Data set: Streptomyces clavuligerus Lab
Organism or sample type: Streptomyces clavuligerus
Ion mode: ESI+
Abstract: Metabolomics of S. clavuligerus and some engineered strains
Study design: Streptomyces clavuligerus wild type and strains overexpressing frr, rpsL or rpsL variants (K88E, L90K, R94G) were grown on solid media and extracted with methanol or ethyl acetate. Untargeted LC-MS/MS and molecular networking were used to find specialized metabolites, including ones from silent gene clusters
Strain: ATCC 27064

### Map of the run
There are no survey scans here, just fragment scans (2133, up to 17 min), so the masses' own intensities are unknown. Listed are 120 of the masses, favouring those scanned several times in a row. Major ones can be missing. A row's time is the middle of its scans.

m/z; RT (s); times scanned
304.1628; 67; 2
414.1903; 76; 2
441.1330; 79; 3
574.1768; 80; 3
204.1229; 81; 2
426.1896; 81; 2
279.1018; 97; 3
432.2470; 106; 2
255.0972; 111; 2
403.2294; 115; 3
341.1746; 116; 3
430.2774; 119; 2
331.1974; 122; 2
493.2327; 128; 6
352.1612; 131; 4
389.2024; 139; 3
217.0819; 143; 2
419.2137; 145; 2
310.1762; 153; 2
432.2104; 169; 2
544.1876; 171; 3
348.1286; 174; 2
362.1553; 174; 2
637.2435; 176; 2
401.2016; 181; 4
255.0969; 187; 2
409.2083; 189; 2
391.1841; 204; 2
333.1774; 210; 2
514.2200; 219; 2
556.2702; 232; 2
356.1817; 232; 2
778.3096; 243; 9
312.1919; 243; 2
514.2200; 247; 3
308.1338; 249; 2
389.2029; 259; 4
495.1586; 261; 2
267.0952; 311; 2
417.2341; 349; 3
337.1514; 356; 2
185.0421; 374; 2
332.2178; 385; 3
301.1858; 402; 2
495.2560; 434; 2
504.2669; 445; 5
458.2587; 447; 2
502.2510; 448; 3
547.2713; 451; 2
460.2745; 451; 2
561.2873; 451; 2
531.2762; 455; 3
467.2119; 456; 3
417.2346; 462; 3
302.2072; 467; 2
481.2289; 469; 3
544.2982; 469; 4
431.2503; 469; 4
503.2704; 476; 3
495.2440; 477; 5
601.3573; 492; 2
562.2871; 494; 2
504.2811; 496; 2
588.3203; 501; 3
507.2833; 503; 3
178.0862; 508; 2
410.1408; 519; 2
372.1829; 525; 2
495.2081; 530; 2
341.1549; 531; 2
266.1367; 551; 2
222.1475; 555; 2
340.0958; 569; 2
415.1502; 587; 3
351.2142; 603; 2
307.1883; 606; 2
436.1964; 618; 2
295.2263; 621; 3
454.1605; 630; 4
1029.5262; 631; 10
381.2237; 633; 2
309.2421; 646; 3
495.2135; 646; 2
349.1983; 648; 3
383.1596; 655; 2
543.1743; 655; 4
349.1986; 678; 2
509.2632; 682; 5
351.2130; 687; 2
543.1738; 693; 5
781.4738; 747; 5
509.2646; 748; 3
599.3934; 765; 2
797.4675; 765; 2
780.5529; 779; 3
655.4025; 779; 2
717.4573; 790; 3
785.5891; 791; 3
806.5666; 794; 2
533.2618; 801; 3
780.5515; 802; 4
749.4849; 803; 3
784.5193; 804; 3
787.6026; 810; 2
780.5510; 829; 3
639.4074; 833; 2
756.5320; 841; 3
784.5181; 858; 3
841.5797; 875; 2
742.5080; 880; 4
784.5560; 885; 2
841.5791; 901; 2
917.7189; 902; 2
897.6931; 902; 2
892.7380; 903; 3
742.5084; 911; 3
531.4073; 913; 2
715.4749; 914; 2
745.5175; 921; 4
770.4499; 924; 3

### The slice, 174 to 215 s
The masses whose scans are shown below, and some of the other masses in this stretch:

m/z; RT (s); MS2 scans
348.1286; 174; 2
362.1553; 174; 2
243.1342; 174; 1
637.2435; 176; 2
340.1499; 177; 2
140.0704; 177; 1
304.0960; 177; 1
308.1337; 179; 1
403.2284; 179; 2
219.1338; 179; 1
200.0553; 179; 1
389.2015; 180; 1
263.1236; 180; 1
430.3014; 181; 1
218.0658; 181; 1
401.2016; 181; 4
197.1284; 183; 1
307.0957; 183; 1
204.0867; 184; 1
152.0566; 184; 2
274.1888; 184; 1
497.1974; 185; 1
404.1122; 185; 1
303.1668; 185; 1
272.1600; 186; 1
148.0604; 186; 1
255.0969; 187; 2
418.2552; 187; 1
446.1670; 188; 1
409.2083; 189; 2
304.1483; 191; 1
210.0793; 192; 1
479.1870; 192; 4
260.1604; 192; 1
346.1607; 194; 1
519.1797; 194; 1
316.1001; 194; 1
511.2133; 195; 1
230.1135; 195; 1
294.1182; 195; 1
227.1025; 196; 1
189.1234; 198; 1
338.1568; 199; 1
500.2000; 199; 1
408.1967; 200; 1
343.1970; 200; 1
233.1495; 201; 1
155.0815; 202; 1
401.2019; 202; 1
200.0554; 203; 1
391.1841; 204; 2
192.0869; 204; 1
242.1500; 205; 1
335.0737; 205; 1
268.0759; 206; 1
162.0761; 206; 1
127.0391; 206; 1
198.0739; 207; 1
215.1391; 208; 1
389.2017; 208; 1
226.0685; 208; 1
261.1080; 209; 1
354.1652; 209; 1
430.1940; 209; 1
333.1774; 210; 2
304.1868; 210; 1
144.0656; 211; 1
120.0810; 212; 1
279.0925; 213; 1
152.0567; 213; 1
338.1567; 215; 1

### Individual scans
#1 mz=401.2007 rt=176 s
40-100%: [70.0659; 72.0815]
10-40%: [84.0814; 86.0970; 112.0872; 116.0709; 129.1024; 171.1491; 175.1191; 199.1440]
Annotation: Fragments with one fitting formula: 171.1491 C9H19N2O+, 129.1024 C6H13N2O+, 116.0709 C5H10NO2+, 112.0872 C5H10N3+, 86.0970 C5H12N+, 84.0814 C5H10N+. Commonly read as 86.0970 (leucine or isoleucine immonium), 84.0814 (lysine or pipecolate immonium), though other structures fit. No formula scored well. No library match.

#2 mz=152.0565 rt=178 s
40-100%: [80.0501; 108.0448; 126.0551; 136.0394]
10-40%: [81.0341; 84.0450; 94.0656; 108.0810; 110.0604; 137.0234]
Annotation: Tentative composition C5H6N5O+. This scan alone may not settle the call. Much of the strong signal is not assigned to this ion.

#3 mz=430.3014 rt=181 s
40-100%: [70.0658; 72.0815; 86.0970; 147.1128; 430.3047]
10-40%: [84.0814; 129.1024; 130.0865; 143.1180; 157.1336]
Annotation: [M+H]+ of C20H39N5O5; a weak lead is CCC(C)C(N)C(=O)NC(C(=O)NC(C)C(=O)NC(CCCCN)C(=O)O)C(C)C or something close to it. Confidence 0.52.
Peak assignments:
70.0658 C4H8N+
72.0815 C4H10N+
84.0814 C5H10N+
86.0970 C5H12N+
129.1024 C6H13N2O+
130.0865 C6H12NO2+
143.1180 C7H15N2O+
147.1128 C6H15N2O2+
157.1336 C8H17N2O+
430.3047 precursor

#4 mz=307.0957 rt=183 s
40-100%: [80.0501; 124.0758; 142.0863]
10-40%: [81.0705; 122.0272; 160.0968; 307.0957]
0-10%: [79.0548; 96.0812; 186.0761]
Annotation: C11H19N2O6S+; most likely C11H18N2O6S as [M+H]+. No structure assigned. Confidence 0.87.
Peak assignments:
79.0548 C6H7+
80.0501 C5H6N+
81.0705 C6H9+
96.0812 C6H10N+
122.0272 C3H8NO2S+
124.0758 C7H10NO+
142.0863 C7H12NO2+
160.0968 C7H14NO3+
186.0761 C8H12NO4+
307.0957 precursor

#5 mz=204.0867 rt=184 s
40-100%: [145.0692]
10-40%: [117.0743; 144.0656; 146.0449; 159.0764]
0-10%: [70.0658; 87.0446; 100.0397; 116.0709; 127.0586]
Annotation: C8H14NO5+; most likely C8H13NO5 as [M+H]+. No structure assigned. Much of the strong signal is not assigned to this ion.

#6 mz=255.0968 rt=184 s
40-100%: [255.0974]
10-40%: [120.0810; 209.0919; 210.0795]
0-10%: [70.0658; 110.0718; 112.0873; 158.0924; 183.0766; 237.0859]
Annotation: Mass differences fit H2O to 237.0859, CH2O2 to 209.0919. Fragments with one fitting formula: 120.0810 C8H10N+, 112.0873 C5H10N3+, 110.0718 C5H8N3+. Commonly read as 120.0810 (phenylalanine immonium), 110.0718 (histidine immonium), though other structures fit. No formula scored well. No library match.

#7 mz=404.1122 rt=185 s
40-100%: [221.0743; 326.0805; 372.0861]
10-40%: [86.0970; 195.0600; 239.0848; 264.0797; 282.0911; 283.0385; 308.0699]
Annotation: C15H22N3O8S+; most likely C15H21N3O8S as [M+H]+. No structure assigned. This scan alone may not settle the call. Confidence 0.87.
Possible structures for C15H21N3O8S [M+H]+ (probability):
COC1(NC(=O)CCCC(N)C(=O)O)C(=O)N2C(C(=O)O)=C(CO)CSC21 (36%)
other (64%)
Peak assignments:
86.0970 C5H12N+
195.0600 C9H11N2OS+
221.0743 C11H13N2OS+
239.0848 C11H15N2O2S+
282.0911 C12H16N3O3S+
283.0385 C11H11N2O5S+
308.0699 C13H14N3O4S+
326.0805 C13H16N3O5S+ (C2H6O3 lost)
372.0861 C14H18N3O7S+ (CH4O lost)

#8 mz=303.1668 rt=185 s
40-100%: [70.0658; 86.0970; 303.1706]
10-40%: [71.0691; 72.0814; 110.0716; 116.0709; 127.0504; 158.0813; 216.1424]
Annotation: Fragments with one fitting formula: 158.0813 C7H12NO3+, 127.0504 C5H7N2O2+, 116.0709 C5H10NO2+, 110.0716 C5H8N3+, 86.0970 C5H12N+. Commonly read as 110.0716 (histidine immonium), 86.0970 (leucine or isoleucine immonium), though other structures fit. No formula scored well. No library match.

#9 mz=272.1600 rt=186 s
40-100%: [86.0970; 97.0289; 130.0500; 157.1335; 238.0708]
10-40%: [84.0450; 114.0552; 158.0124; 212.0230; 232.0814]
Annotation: Tentative composition C12H22N3O4+. This ion alone may not settle the call. Confidence 0.69.
Peak assignments:
84.0450 C4H6NO+
86.0970 C5H12N+
97.0289 C5H5O2+
114.0552 C5H8NO2+
130.0500 C5H8NO3+
157.1335 C8H17N2O+

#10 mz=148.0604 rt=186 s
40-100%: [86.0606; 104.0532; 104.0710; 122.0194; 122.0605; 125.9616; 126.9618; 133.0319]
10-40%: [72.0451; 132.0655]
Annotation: Tentative composition C5H10NO4+. Much of the strong signal is not assigned to this ion.

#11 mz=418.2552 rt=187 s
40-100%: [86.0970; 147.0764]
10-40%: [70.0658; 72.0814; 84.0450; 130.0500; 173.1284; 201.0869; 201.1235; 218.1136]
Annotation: Fragments with one fitting formula: 173.1284 C8H17N2O2+, 147.0764 C5H11N2O3+, 130.0500 C5H8NO3+, 86.0970 C5H12N+, 84.0450 C4H6NO+. Commonly read as 86.0970 (leucine or isoleucine immonium), 84.0450 (glutamate or glutamine fragment), though other structures fit. No formula scored well. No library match.

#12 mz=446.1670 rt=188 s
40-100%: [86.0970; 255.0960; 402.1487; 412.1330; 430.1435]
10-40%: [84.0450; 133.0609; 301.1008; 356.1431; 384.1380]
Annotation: Fragments with one fitting formula: 86.0970 C5H12N+, 84.0450 C4H6NO+. Commonly read as 86.0970 (leucine or isoleucine immonium), 84.0450 (glutamate or glutamine fragment), though other structures fit. No formula scored well. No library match.

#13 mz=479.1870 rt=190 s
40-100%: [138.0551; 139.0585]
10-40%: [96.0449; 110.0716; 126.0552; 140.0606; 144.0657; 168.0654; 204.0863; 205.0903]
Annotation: [M+H-H2O]+ of C19H32N2O13; probably (NAG)(NAM)-None, CC(=O)NC1C(OC2C(CO)OC(O)C(NC(C)=O)C2OC(C)C(=O)O)OC(CO)C(O)C1O or a near isomer. Confidence 0.77.
Possible structures (probability):
(NAG)(NAM)-None, CC(=O)NC1C(OC2C(CO)OC(O)C(NC(C)=O)C2OC(C)C(=O)O)OC(CO)C(O)C1O as [M+H-H2O]+ (14%)
(NAG)(anNAM)-None, CC(=O)NC1C(OC2C3COC(O3)C(NC(C)=O)C2OC(C)C(=O)O)OC(CO)C(O)C1O as [M+H]+ (4%)
other (82%)
Peak assignments:
96.0449 C5H6NO+
126.0552 C6H8NO2+
138.0551 C7H8NO2+
144.0657 C6H10NO3+
168.0654 C8H10NO3+
204.0863 C8H14NO5+

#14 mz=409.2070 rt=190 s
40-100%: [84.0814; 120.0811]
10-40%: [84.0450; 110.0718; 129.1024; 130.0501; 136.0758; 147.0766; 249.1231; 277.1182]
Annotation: Fragments with one fitting formula: 147.0766 C5H11N2O3+, 136.0758 C8H10NO+, 130.0501 C5H8NO3+, 129.1024 C6H13N2O+, 120.0811 C8H10N+, 110.0718 C5H8N3+, 84.0814 C5H10N+, 84.0450 C4H6NO+. Commonly read as 136.0758 (tyrosine immonium), 120.0811 (phenylalanine immonium), 84.0814 (lysine or pipecolate immonium), though other structures fit. Candidate ion formulas, none certain: C19H29N4O6+ 0.26. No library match.

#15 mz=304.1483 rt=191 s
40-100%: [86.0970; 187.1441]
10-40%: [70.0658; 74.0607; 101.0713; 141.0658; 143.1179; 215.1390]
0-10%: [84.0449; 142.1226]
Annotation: Fragments with one fitting formula: 143.1179 C7H15N2O+, 142.1226 C8H16NO+, 141.0658 C6H9N2O2+, 101.0713 C4H9N2O+, 86.0970 C5H12N+, 84.0449 C4H6NO+, 74.0607 C3H8NO+. Commonly read as 86.0970 (leucine or isoleucine immonium), though other structures fit. No formula scored well. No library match.

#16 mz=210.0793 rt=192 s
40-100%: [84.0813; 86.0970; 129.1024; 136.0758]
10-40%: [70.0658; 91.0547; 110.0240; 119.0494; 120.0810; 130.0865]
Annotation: Tentative composition C7H16NO4S+. This spectrum alone may not be enough to confirm it.

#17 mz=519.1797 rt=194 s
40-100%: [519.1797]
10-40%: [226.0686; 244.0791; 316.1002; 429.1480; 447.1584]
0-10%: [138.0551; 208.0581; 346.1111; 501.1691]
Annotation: [M+Na]+ of C19H32N2O13, probably (NAG)(NAM)-None, CC(=O)NC1C(OC2C(CO)OC(O)C(NC(C)=O)C2OC(C)C(=O)O)OC(CO)C(O)C1O. Confidence 0.75.
Possible structures for C19H32N2O13 [M+Na]+ (probability):
(NAG)(NAM)-None, CC(=O)NC1C(OC2C(CO)OC(O)C(NC(C)=O)C2OC(C)C(=O)O)OC(CO)C(O)C1O (75%)
CC(=O)NC(C=O)C(OC(C)C(=O)O)C(OC1OC(CO)C(O)C(O)C1NC(C)=O)C(O)CO (10%)
beta-MurNAc-(1->4)-GlcpNAc, CC(=O)NC1C(O)OC(CO)C(OC2OC(CO)C(O)C(OC(C)C(=O)O)C2NC(C)=O)C1O (3%)
other (12%)
Peak assignments:
138.0551 C7H8NO2+
208.0581 C8H11NNaO4+
226.0686 C8H13NNaO5+
244.0791 C8H15NNaO6+
316.1002 C11H19NNaO8+
346.1111 C12H21NNaO9+
429.1480 C16H26N2NaO10+ (C3H6O3 lost)
447.1584 C16H28N2NaO11+ (C3H4O2 lost)
501.1691 C19H30N2NaO12+ (H2O lost)
519.1797 precursor

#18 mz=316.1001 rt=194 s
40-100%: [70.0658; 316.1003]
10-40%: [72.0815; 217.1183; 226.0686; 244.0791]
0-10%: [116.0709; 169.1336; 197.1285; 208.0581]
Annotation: [M+Na]+ of C11H19NO8; probably N-Acetylmuramic Acid, CC(=O)NC1C(O)OC(CO)C(O)C1OC(C)C(=O)O or a near isomer. Confidence 0.81.
Possible structures for C11H19NO8 [M+Na]+ (probability):
N-Acetylmuramic Acid, CC(=O)NC1C(O)OC(CO)C(O)C1OC(C)C(=O)O (62%)
CC(=O)NC1C(O)OC(CO)C(O)C1OC(=O)C(C)O (4%)
2-Acetamido-4-O-(1-carboxyethyl)-2-deoxyglucose, CC(=O)NC1C(O)OC(CO)C(OC(C)C(=O)O)C1O (4%)
other (30%)
Peak assignments:
70.0658 C4H8N+
72.0815 C4H10N+
116.0709 C5H10NO2+
208.0581 C8H11NNaO4+
226.0686 C8H13NNaO5+ (C3H6O3 lost)
244.0791 C8H15NNaO6+ (C3H4O2 lost)
316.1003 precursor

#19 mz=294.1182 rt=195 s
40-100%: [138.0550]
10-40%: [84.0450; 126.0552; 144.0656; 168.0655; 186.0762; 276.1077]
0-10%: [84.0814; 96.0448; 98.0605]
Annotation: Comes out with scan 18, and the two masses fit one molecule, C11H19NO8, as [M+Na]+ there and [M+H]+ here. C11H19NO8, seen as [M+H]+. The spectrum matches N-Acetylmuramic Acid, CC(O)=NC1C(O)OC(CO)C(O)C1OC(C)C(=O)O (MSI level 2).
Peak assignments:
84.0450 C4H6NO+
96.0448 C5H6NO+
98.0605 C5H8NO+
126.0552 C6H8NO2+
138.0550 C7H8NO2+
144.0656 C6H10NO3+
168.0655 C8H10NO3+
186.0762 C8H12NO4+
276.1077 C11H18NO7+ (H2O lost)

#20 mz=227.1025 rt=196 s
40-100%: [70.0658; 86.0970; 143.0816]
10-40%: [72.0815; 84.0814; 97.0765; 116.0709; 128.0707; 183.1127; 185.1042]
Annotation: C10H15N2O4+; most likely C10H14N2O4 as [M+H]+. No structure assigned. Confidence 0.84. Class: Carboxylic acids and derivatives.
Peak assignments:
70.0658 C4H8N+
72.0815 C4H10N+
84.0814 C5H10N+
86.0970 C5H12N+
97.0765 C5H9N2+
116.0709 C5H10NO2+
128.0707 C6H10NO2+ (C4H5NO2 lost)
143.0816 C6H11N2O2+ (C4H4O2 lost)
183.1127 C9H15N2O2+ (CO2 lost)

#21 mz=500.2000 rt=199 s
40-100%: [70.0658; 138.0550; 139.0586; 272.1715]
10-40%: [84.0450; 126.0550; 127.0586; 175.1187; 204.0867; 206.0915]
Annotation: Fragments with one fitting formula: 138.0550 C7H8NO2+, 126.0550 C6H8NO2+, 84.0450 C4H6NO+. Commonly read as 84.0450 (glutamate or glutamine fragment), though other structures fit. No formula scored well. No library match.

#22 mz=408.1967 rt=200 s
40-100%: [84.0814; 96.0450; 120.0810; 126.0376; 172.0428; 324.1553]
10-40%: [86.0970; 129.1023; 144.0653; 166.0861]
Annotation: Fragments with one fitting formula: 144.0653 C6H10NO3+, 129.1023 C6H13N2O+, 120.0810 C8H10N+, 96.0450 C5H6NO+, 86.0970 C5H12N+, 84.0814 C5H10N+. Commonly read as 120.0810 (phenylalanine immonium), 86.0970 (leucine or isoleucine immonium), 84.0814 (lysine or pipecolate immonium), though other structures fit. Candidate ion formulas, none certain: C18H35NO5PS+ 0.18. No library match.

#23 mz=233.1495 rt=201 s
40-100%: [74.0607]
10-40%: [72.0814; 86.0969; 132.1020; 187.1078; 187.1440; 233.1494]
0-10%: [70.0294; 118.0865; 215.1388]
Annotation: C10H21N2O4+; most likely C10H20N2O4 as [M+H]+. No structure assigned. Confidence 0.95. Class: Carboxylic acids and derivatives.
Peak assignments:
70.0294 C3H4NO+
72.0814 C4H10N+
74.0607 C3H8NO+
86.0969 C5H12N+
118.0865 C5H12NO2+
132.1020 C6H14NO2+
187.1078 C8H15N2O3+ (C2H6O lost)
187.1440 C9H19N2O2+ (CH2O2 lost)
215.1388 C10H19N2O3+ (H2O lost)
233.1494 precursor

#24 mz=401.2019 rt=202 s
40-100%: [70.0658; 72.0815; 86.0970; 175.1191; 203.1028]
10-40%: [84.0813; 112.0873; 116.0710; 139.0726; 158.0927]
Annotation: Tentative composition C17H29N4O7+. Confidence 0.54.
Peak assignments:
70.0658 C4H8N+
72.0815 C4H10N+
84.0813 C5H10N+
86.0970 C5H12N+
112.0873 C5H10N3+
116.0710 C5H10NO2+
139.0726 C3H11N2O4+
158.0927 C6H12N3O2+
175.1191 C6H15N4O2+
203.1028 C8H15N2O4+

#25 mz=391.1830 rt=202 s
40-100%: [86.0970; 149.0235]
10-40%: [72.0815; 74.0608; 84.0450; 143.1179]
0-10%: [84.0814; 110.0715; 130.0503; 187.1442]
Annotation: Fragments with one fitting formula: 143.1179 C7H15N2O+, 130.0503 C5H8NO3+, 110.0715 C5H8N3+, 86.0970 C5H12N+, 84.0814 C5H10N+, 84.0450 C4H6NO+. Commonly read as 86.0970 (leucine or isoleucine immonium), 84.0450 (glutamate or glutamine fragment), though other structures fit. No formula scored well. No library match.

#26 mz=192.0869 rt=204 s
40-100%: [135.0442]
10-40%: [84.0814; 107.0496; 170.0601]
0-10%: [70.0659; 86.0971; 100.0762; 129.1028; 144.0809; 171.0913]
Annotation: Fragments with one fitting formula: 84.0814 C5H10N+. Commonly read as 84.0814 (lysine or pipecolate immonium), though other structures fit. No formula scored well. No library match.

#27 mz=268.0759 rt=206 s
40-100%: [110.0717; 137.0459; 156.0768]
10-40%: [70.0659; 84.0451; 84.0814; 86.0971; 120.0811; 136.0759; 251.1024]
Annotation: Fragments with one fitting formula: 156.0768 C6H10N3O2+, 136.0759 C8H10NO+, 120.0811 C8H10N+, 110.0717 C5H8N3+, 86.0971 C5H12N+, 84.0814 C5H10N+. Commonly read as 136.0759 (tyrosine immonium), 120.0811 (phenylalanine immonium), 110.0717 (histidine immonium), though other structures fit. No formula scored well. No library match.

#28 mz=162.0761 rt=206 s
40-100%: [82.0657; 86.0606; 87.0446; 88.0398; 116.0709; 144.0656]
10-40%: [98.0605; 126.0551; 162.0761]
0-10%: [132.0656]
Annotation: Ion formula C6H12NO4+; adduct and structure open. Confidence 1.00.
Peak assignments:
82.0657 C5H8N+ (CH4O4 lost)
86.0606 C4H8NO+ (C2H4O3 lost)
87.0446 C4H7O2+ (C2H5NO2 lost)
88.0398 C3H6NO2+ (C3H6O2 lost)
98.0605 C5H8NO+ (CH2O2 + H2O lost)
116.0709 C5H10NO2+ (CH2O2 lost)
126.0551 C6H8NO2+ (2 H2O lost)
132.0656 C5H10NO3+ (CH2O lost)
144.0656 C6H10NO3+ (H2O lost)
162.0761 precursor

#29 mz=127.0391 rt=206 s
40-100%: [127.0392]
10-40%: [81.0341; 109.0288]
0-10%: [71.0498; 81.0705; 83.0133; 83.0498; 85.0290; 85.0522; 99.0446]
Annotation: Ion formula C6H7O3+; adduct and structure open. Confidence 1.00.
Peak assignments:
71.0498 C4H7O+ (C2O2 lost)
81.0341 C5H5O+ (CH2O2 lost)
83.0133 C4H3O2+ (C2H4O lost)
83.0498 C5H7O+ (CO2 lost)
85.0290 C4H5O2+ (C2H2O lost)
99.0446 C5H7O2+ (CO lost)
109.0288 C6H5O2+ (H2O lost)
127.0392 precursor

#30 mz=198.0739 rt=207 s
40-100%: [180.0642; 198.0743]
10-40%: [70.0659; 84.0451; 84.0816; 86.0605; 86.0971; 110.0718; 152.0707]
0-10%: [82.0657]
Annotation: Mass differences fit H2O to 180.0642. Fragments with one fitting formula: 86.0971 C5H12N+, 86.0605 C4H8NO+, 82.0657 C5H8N+. Commonly read as 86.0971 (leucine or isoleucine immonium), though other structures fit. No formula scored well. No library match.

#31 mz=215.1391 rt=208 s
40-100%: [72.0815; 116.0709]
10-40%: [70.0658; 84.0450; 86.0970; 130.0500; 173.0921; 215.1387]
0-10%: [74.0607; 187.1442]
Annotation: C10H19N2O3+; most likely C10H18N2O3 as [M+H]+. No structure assigned. Confidence 0.96. Class: Carboxylic acids and derivatives.
Peak assignments:
70.0658 C4H8N+
72.0815 C4H10N+
74.0607 C3H8NO+
84.0450 C4H6NO+
86.0970 C5H12N+
116.0709 C5H10NO2+ (C5H9NO lost)
130.0500 C5H8NO3+ (C5H11N lost)
173.0921 C7H13N2O3+ (C3H6 lost)
187.1442 C9H19N2O2+ (CO lost)
215.1387 precursor

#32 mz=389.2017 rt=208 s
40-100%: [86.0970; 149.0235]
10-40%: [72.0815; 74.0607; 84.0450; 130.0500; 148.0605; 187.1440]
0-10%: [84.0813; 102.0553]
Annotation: Fragments with one fitting formula: 148.0605 C5H10NO4+, 130.0500 C5H8NO3+, 102.0553 C4H8NO2+, 86.0970 C5H12N+, 84.0813 C5H10N+, 84.0450 C4H6NO+. Commonly read as 86.0970 (leucine or isoleucine immonium), 84.0450 (glutamate or glutamine fragment), though other structures fit. No formula scored well. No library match.

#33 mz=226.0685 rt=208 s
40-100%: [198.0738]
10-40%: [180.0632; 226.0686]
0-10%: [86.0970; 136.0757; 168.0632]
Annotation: Tentative composition C8H13NNaO5+. Confidence 0.58.
Possible structures for C8H13NO5 [M+Na]+ (probability):
CC(C(=O)O)N1CC(O)CC1C(=O)O (18%)
other (82%)
Peak assignments:
168.0632 C6H11NNaO3+ (C2H2O2 lost)
180.0632 C7H11NNaO3+ (CH2O2 lost)
198.0738 C7H13NNaO4+ (CO lost)
226.0686 precursor

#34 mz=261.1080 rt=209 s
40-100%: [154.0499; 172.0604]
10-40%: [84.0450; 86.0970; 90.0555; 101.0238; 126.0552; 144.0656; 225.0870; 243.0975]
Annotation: C10H17N2O6+; most likely C10H16N2O6 as [M+H]+. No structure assigned. Confidence 0.99.
Peak assignments:
84.0450 C4H6NO+
86.0970 C5H12N+
90.0555 C3H8NO2+
101.0238 C4H5O3+
126.0552 C6H8NO2+
144.0656 C6H10NO3+
154.0499 C7H8NO3+
172.0604 C7H10NO4+ (C3H7NO2 lost)
225.0870 C10H13N2O4+ (2 H2O lost)
243.0975 C10H15N2O5+ (H2O lost)

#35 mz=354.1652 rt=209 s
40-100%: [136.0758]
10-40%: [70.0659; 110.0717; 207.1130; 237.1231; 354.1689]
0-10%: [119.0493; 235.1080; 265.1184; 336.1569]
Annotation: [M+H]+ of C16H23N3O6; a weak lead is Tyr-Ala-Thr, CC(NC(=O)C(N)Cc1ccc(O)cc1)C(=O)NC(C(=O)O)C(C)O or something close to it. Confidence 0.50.
Peak assignments:
70.0659 C4H8N+
110.0717 C5H8N3+
119.0493 C8H7O+
136.0758 C8H10NO+
207.1130 C11H15N2O2+
235.1080 C12H15N2O3+
237.1231 C12H17N2O3+
265.1184 C13H17N2O4+ (C3H7NO2 lost)
336.1569 C16H22N3O5+ (H2O lost)
354.1689 precursor

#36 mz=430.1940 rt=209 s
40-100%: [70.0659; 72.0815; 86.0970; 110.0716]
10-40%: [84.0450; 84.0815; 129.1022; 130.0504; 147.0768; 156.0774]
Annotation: Fragments with one fitting formula: 156.0774 C6H10N3O2+, 147.0768 C5H11N2O3+, 130.0504 C5H8NO3+, 129.1022 C6H13N2O+, 110.0716 C5H8N3+, 86.0970 C5H12N+, 84.0450 C4H6NO+. Commonly read as 110.0716 (histidine immonium), 86.0970 (leucine or isoleucine immonium), 84.0450 (glutamate or glutamine fragment), though other structures fit. No formula scored well. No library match.

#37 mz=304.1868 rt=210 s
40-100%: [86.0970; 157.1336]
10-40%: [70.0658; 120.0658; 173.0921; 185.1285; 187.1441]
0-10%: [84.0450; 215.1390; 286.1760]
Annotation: C13H26N3O5+; most likely C13H25N3O5 as [M+H]+. No structure assigned. Confidence 0.98. Class: Polypeptides.
Possible structures for C13H25N3O5 [M+H]+ (probability):
Ile-Ala-Thr, CCC(C)C(N)C(=O)NC(C)C(=O)NC(C(=O)O)C(C)O (24%)
Leu-Ala-Thr, CC(C)CC(N)C(=O)NC(C)C(=O)NC(C(=O)O)C(C)O (6%)
other (70%)
Peak assignments:
70.0658 C4H8N+
84.0450 C4H6NO+
86.0970 C5H12N+
120.0658 C4H10NO3+
157.1336 C8H17N2O+
173.0921 C7H13N2O3+
185.1285 C9H17N2O2+
187.1441 C9H19N2O2+
215.1390 C10H19N2O3+ (C3H7NO2 lost)
286.1760 C13H24N3O4+ (H2O lost)

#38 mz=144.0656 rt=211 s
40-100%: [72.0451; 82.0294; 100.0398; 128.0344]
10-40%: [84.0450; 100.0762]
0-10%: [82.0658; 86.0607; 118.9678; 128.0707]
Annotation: Ion formula C6H10NO3+; adduct and structure open. Confidence 0.93.
Peak assignments:
72.0451 C3H6NO+ (C3H4O2 lost)
82.0294 C4H4NO+ (C2H6O2 lost)
82.0658 C5H8N+ (CH2O3 lost)
84.0450 C4H6NO+ (C2H4O2 lost)
86.0607 C4H8NO+ (C2H2O2 lost)
100.0398 C4H6NO2+ (C2H4O lost)
100.0762 C5H10NO+ (CO2 lost)
128.0344 C5H6NO3+ (CH4 lost)

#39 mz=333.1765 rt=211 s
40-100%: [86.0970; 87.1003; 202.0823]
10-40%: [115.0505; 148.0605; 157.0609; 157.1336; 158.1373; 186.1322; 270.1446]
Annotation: C13H25N4O6+; most likely C13H24N4O6 as [M+H]+. No structure assigned. Confidence 0.80.
Peak assignments:
86.0970 C5H12N+
115.0505 C4H7N2O2+
148.0605 C5H10NO4+
157.0609 C6H9N2O3+
157.1336 C8H17N2O+
202.0823 C7H12N3O4+
270.1446 C12H20N3O4+ (CH5NO2 lost)

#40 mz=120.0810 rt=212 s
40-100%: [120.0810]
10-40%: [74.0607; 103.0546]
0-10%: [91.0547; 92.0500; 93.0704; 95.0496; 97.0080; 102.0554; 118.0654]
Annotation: Ion formula C8H10N+; adduct and structure open. Possibly formed in the source. Confidence 1.00.
Peak assignments:
91.0547 C7H7+ (CH3N lost)
93.0704 C7H9+ (HCN lost)
103.0546 C8H7+ (NH3 lost)
120.0810 precursor

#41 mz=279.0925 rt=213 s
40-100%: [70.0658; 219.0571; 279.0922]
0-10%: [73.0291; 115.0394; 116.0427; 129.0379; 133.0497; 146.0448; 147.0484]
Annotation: Fragments with one fitting formula: 146.0448 C5H8NO4+. No formula scored well. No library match.

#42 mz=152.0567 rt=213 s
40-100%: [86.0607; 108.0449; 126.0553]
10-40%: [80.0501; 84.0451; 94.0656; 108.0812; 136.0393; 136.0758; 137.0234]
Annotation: Tentative composition C5H6N5O+. This scan alone may not settle the call. Much of the strong signal is not assigned to this ion.

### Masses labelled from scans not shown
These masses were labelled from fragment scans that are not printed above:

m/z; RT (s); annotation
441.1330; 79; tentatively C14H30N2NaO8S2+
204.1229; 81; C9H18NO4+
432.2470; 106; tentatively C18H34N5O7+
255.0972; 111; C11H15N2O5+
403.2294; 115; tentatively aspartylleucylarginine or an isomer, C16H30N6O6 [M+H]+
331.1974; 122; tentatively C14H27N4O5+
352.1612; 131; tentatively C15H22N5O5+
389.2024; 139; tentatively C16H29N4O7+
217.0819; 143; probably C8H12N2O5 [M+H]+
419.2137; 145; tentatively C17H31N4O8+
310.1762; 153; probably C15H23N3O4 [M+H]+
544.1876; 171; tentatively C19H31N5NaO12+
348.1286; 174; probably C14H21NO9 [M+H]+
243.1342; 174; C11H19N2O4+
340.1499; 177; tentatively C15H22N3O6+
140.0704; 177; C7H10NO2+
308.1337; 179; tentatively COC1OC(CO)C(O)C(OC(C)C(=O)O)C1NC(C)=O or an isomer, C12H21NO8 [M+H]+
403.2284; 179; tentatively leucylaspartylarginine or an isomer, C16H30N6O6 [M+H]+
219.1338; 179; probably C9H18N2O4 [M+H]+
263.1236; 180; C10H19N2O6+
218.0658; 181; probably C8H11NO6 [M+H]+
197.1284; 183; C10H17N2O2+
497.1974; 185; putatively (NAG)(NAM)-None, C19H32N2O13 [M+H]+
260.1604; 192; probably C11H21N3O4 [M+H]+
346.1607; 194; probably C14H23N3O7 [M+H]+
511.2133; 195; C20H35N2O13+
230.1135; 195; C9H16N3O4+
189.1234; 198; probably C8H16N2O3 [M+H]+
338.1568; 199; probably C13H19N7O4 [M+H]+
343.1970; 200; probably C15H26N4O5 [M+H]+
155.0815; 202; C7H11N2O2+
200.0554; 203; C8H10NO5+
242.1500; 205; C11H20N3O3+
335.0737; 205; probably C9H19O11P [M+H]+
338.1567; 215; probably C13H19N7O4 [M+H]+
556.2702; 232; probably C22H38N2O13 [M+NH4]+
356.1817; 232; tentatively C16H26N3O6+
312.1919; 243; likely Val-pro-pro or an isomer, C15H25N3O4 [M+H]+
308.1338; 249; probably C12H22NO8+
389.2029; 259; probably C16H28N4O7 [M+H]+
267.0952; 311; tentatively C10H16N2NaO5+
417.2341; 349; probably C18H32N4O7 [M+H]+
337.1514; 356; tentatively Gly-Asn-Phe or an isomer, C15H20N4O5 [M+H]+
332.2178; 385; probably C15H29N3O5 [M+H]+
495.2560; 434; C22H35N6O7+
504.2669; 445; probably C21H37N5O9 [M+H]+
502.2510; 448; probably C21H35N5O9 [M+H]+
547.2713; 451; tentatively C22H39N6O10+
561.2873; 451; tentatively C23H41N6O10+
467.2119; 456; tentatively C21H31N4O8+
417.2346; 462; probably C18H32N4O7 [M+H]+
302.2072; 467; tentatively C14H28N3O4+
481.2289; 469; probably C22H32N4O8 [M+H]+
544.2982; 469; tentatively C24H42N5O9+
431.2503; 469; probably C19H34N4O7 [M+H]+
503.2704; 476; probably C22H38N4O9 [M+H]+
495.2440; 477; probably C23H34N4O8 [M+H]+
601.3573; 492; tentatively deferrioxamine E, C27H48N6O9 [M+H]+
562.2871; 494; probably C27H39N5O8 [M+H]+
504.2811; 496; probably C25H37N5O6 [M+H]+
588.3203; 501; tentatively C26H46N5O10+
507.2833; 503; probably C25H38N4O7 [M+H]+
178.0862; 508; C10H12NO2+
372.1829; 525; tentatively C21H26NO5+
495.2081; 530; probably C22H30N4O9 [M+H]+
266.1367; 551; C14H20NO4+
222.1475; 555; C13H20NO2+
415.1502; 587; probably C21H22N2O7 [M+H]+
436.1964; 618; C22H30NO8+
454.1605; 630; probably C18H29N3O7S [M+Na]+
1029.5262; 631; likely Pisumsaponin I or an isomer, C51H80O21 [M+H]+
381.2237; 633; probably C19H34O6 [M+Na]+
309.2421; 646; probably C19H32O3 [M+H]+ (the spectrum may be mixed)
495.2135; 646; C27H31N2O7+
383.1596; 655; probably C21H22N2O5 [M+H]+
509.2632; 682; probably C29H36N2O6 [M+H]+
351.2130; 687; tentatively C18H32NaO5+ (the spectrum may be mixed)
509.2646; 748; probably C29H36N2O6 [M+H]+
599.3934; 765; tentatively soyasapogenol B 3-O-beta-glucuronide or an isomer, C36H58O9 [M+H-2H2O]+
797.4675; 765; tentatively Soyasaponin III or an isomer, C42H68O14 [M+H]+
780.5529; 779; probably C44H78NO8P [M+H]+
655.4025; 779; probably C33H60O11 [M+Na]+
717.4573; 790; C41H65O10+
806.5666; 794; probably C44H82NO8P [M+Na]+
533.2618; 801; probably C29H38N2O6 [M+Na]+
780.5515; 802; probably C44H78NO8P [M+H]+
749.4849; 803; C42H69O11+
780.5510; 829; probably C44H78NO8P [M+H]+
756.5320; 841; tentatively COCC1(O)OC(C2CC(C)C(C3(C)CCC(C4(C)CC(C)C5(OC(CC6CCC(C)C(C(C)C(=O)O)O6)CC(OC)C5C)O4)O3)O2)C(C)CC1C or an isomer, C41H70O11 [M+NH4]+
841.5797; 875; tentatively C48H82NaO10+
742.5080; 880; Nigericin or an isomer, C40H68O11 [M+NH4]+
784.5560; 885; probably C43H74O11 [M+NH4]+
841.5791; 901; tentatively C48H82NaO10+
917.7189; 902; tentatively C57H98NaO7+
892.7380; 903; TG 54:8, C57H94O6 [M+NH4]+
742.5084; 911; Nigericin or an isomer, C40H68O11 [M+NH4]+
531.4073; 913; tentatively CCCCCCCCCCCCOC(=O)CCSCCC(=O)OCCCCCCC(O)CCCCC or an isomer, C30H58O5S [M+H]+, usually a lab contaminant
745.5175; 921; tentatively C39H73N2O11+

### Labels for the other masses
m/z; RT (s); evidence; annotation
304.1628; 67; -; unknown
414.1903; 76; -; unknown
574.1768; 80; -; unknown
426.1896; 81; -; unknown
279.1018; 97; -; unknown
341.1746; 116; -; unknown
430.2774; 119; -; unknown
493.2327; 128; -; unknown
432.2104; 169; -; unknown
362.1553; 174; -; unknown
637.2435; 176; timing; probably [2M+Na]+ of the molecule that gives 308.1337 (tentatively COC1OC(CO)C(O)C(OC(C)C(=O)O)C1NC(C)=O or an isomer)
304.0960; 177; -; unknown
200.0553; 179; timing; probably [M+H-H2O]+ of the molecule that gives 218.0658 (C8H11NO6)
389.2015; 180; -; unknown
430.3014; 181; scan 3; tentatively CCC(C)C(N)C(=O)NC(C(=O)NC(C)C(=O)NC(CCCCN)C(=O)O)C(C)C or an isomer, C20H39N5O5 [M+H]+
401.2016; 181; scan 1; unknown
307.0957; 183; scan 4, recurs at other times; probably C11H18N2O6S [M+H]+ (perhaps background, or a peak's tail)
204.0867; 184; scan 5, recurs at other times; probably C8H13NO5 [M+H]+ (the spectrum may be mixed) (perhaps background, or a peak's tail)
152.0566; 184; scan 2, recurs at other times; tentatively C5H6N5O+ (the spectrum may be mixed) (perhaps background, or a peak's tail)
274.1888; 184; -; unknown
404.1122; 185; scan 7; probably C15H21N3O8S [M+H]+
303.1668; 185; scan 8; unknown
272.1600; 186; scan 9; tentatively C12H22N3O4+
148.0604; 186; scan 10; tentatively C5H10NO4+ (the spectrum may be mixed)
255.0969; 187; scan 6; unknown
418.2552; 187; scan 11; unknown
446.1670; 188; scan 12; unknown
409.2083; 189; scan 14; unknown
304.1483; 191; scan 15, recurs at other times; unknown (perhaps background, or a peak's tail)
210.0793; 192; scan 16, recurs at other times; tentatively C7H16NO4S+ (perhaps background, or a peak's tail)
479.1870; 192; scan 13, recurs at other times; likely (NAG)(NAM)-None or an isomer, C19H32N2O13 [M+H-H2O]+ (perhaps background, or a peak's tail)
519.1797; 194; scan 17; likely (NAG)(NAM)-None, C19H32N2O13 [M+Na]+
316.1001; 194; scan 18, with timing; probably [M+Na]+ of the molecule that gives 294.1182 (putatively N-Acetylmuramic Acid)
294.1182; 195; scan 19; putatively N-Acetylmuramic Acid, C11H19NO8 [M+H]+
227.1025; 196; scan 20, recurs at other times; probably C10H14N2O4 [M+H]+ (perhaps background, or a peak's tail)
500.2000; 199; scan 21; unknown
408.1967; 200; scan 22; unknown
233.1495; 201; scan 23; probably C10H20N2O4 [M+H]+
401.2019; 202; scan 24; tentatively C17H29N4O7+
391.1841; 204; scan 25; unknown
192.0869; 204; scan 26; unknown
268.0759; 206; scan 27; unknown
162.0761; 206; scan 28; C6H12NO4+
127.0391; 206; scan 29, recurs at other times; C6H7O3+ (perhaps background, or a peak's tail)
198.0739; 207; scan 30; unknown
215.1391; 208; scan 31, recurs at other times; probably C10H18N2O3 [M+H]+ (perhaps background, or a peak's tail)
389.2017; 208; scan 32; unknown
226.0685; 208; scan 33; tentatively C8H13NNaO5+
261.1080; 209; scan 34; probably C10H16N2O6 [M+H]+
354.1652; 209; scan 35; tentatively Tyr-Ala-Thr or an isomer, C16H23N3O6 [M+H]+
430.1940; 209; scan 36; unknown
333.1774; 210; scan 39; probably C13H24N4O6 [M+H]+
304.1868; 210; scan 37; probably C13H25N3O5 [M+H]+
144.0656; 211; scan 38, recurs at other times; C6H10NO3+ (perhaps background, or a peak's tail)
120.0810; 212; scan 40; C8H10N+
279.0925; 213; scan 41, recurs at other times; unknown (perhaps background, or a peak's tail)
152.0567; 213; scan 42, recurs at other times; tentatively C5H6N5O+ (the spectrum may be mixed) (perhaps background, or a peak's tail)
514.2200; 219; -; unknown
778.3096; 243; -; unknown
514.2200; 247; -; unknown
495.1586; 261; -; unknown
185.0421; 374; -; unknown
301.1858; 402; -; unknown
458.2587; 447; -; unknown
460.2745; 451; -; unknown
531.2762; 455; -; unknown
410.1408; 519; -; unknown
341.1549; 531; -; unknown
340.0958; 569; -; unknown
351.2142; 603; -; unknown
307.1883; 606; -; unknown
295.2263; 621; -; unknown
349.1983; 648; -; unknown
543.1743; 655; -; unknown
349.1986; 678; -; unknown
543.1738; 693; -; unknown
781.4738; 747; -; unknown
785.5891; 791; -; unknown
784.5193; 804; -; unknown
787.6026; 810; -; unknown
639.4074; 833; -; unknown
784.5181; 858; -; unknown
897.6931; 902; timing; probably [M+Na]+ of the molecule that gives 892.7380 (TG 54:8)
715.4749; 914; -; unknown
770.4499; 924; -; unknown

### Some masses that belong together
- At 179 s, 2 masses probably come from one molecule, tentatively COC1OC(CO)C(O)C(OC(C)C(=O)O)C1NC(C)=O or an isomer (C12H21NO8): 308.1337 [M+H]+ and 637.2435 [2M+Na]+.
- At 181 s, 2 masses probably come from one molecule, C8H11NO6: 218.0658 [M+H]+ and 200.0553 [M+H-H2O]+.
- At 195 s, 2 masses probably come from one molecule, putatively N-Acetylmuramic Acid (C11H19NO8): 294.1182 [M+H]+ and 316.1001 [M+Na]+.
- At 903 s, 2 masses probably come from one molecule, TG 54:8 (C57H94O6): 892.7380 [M+NH4]+ and 897.6931 [M+Na]+.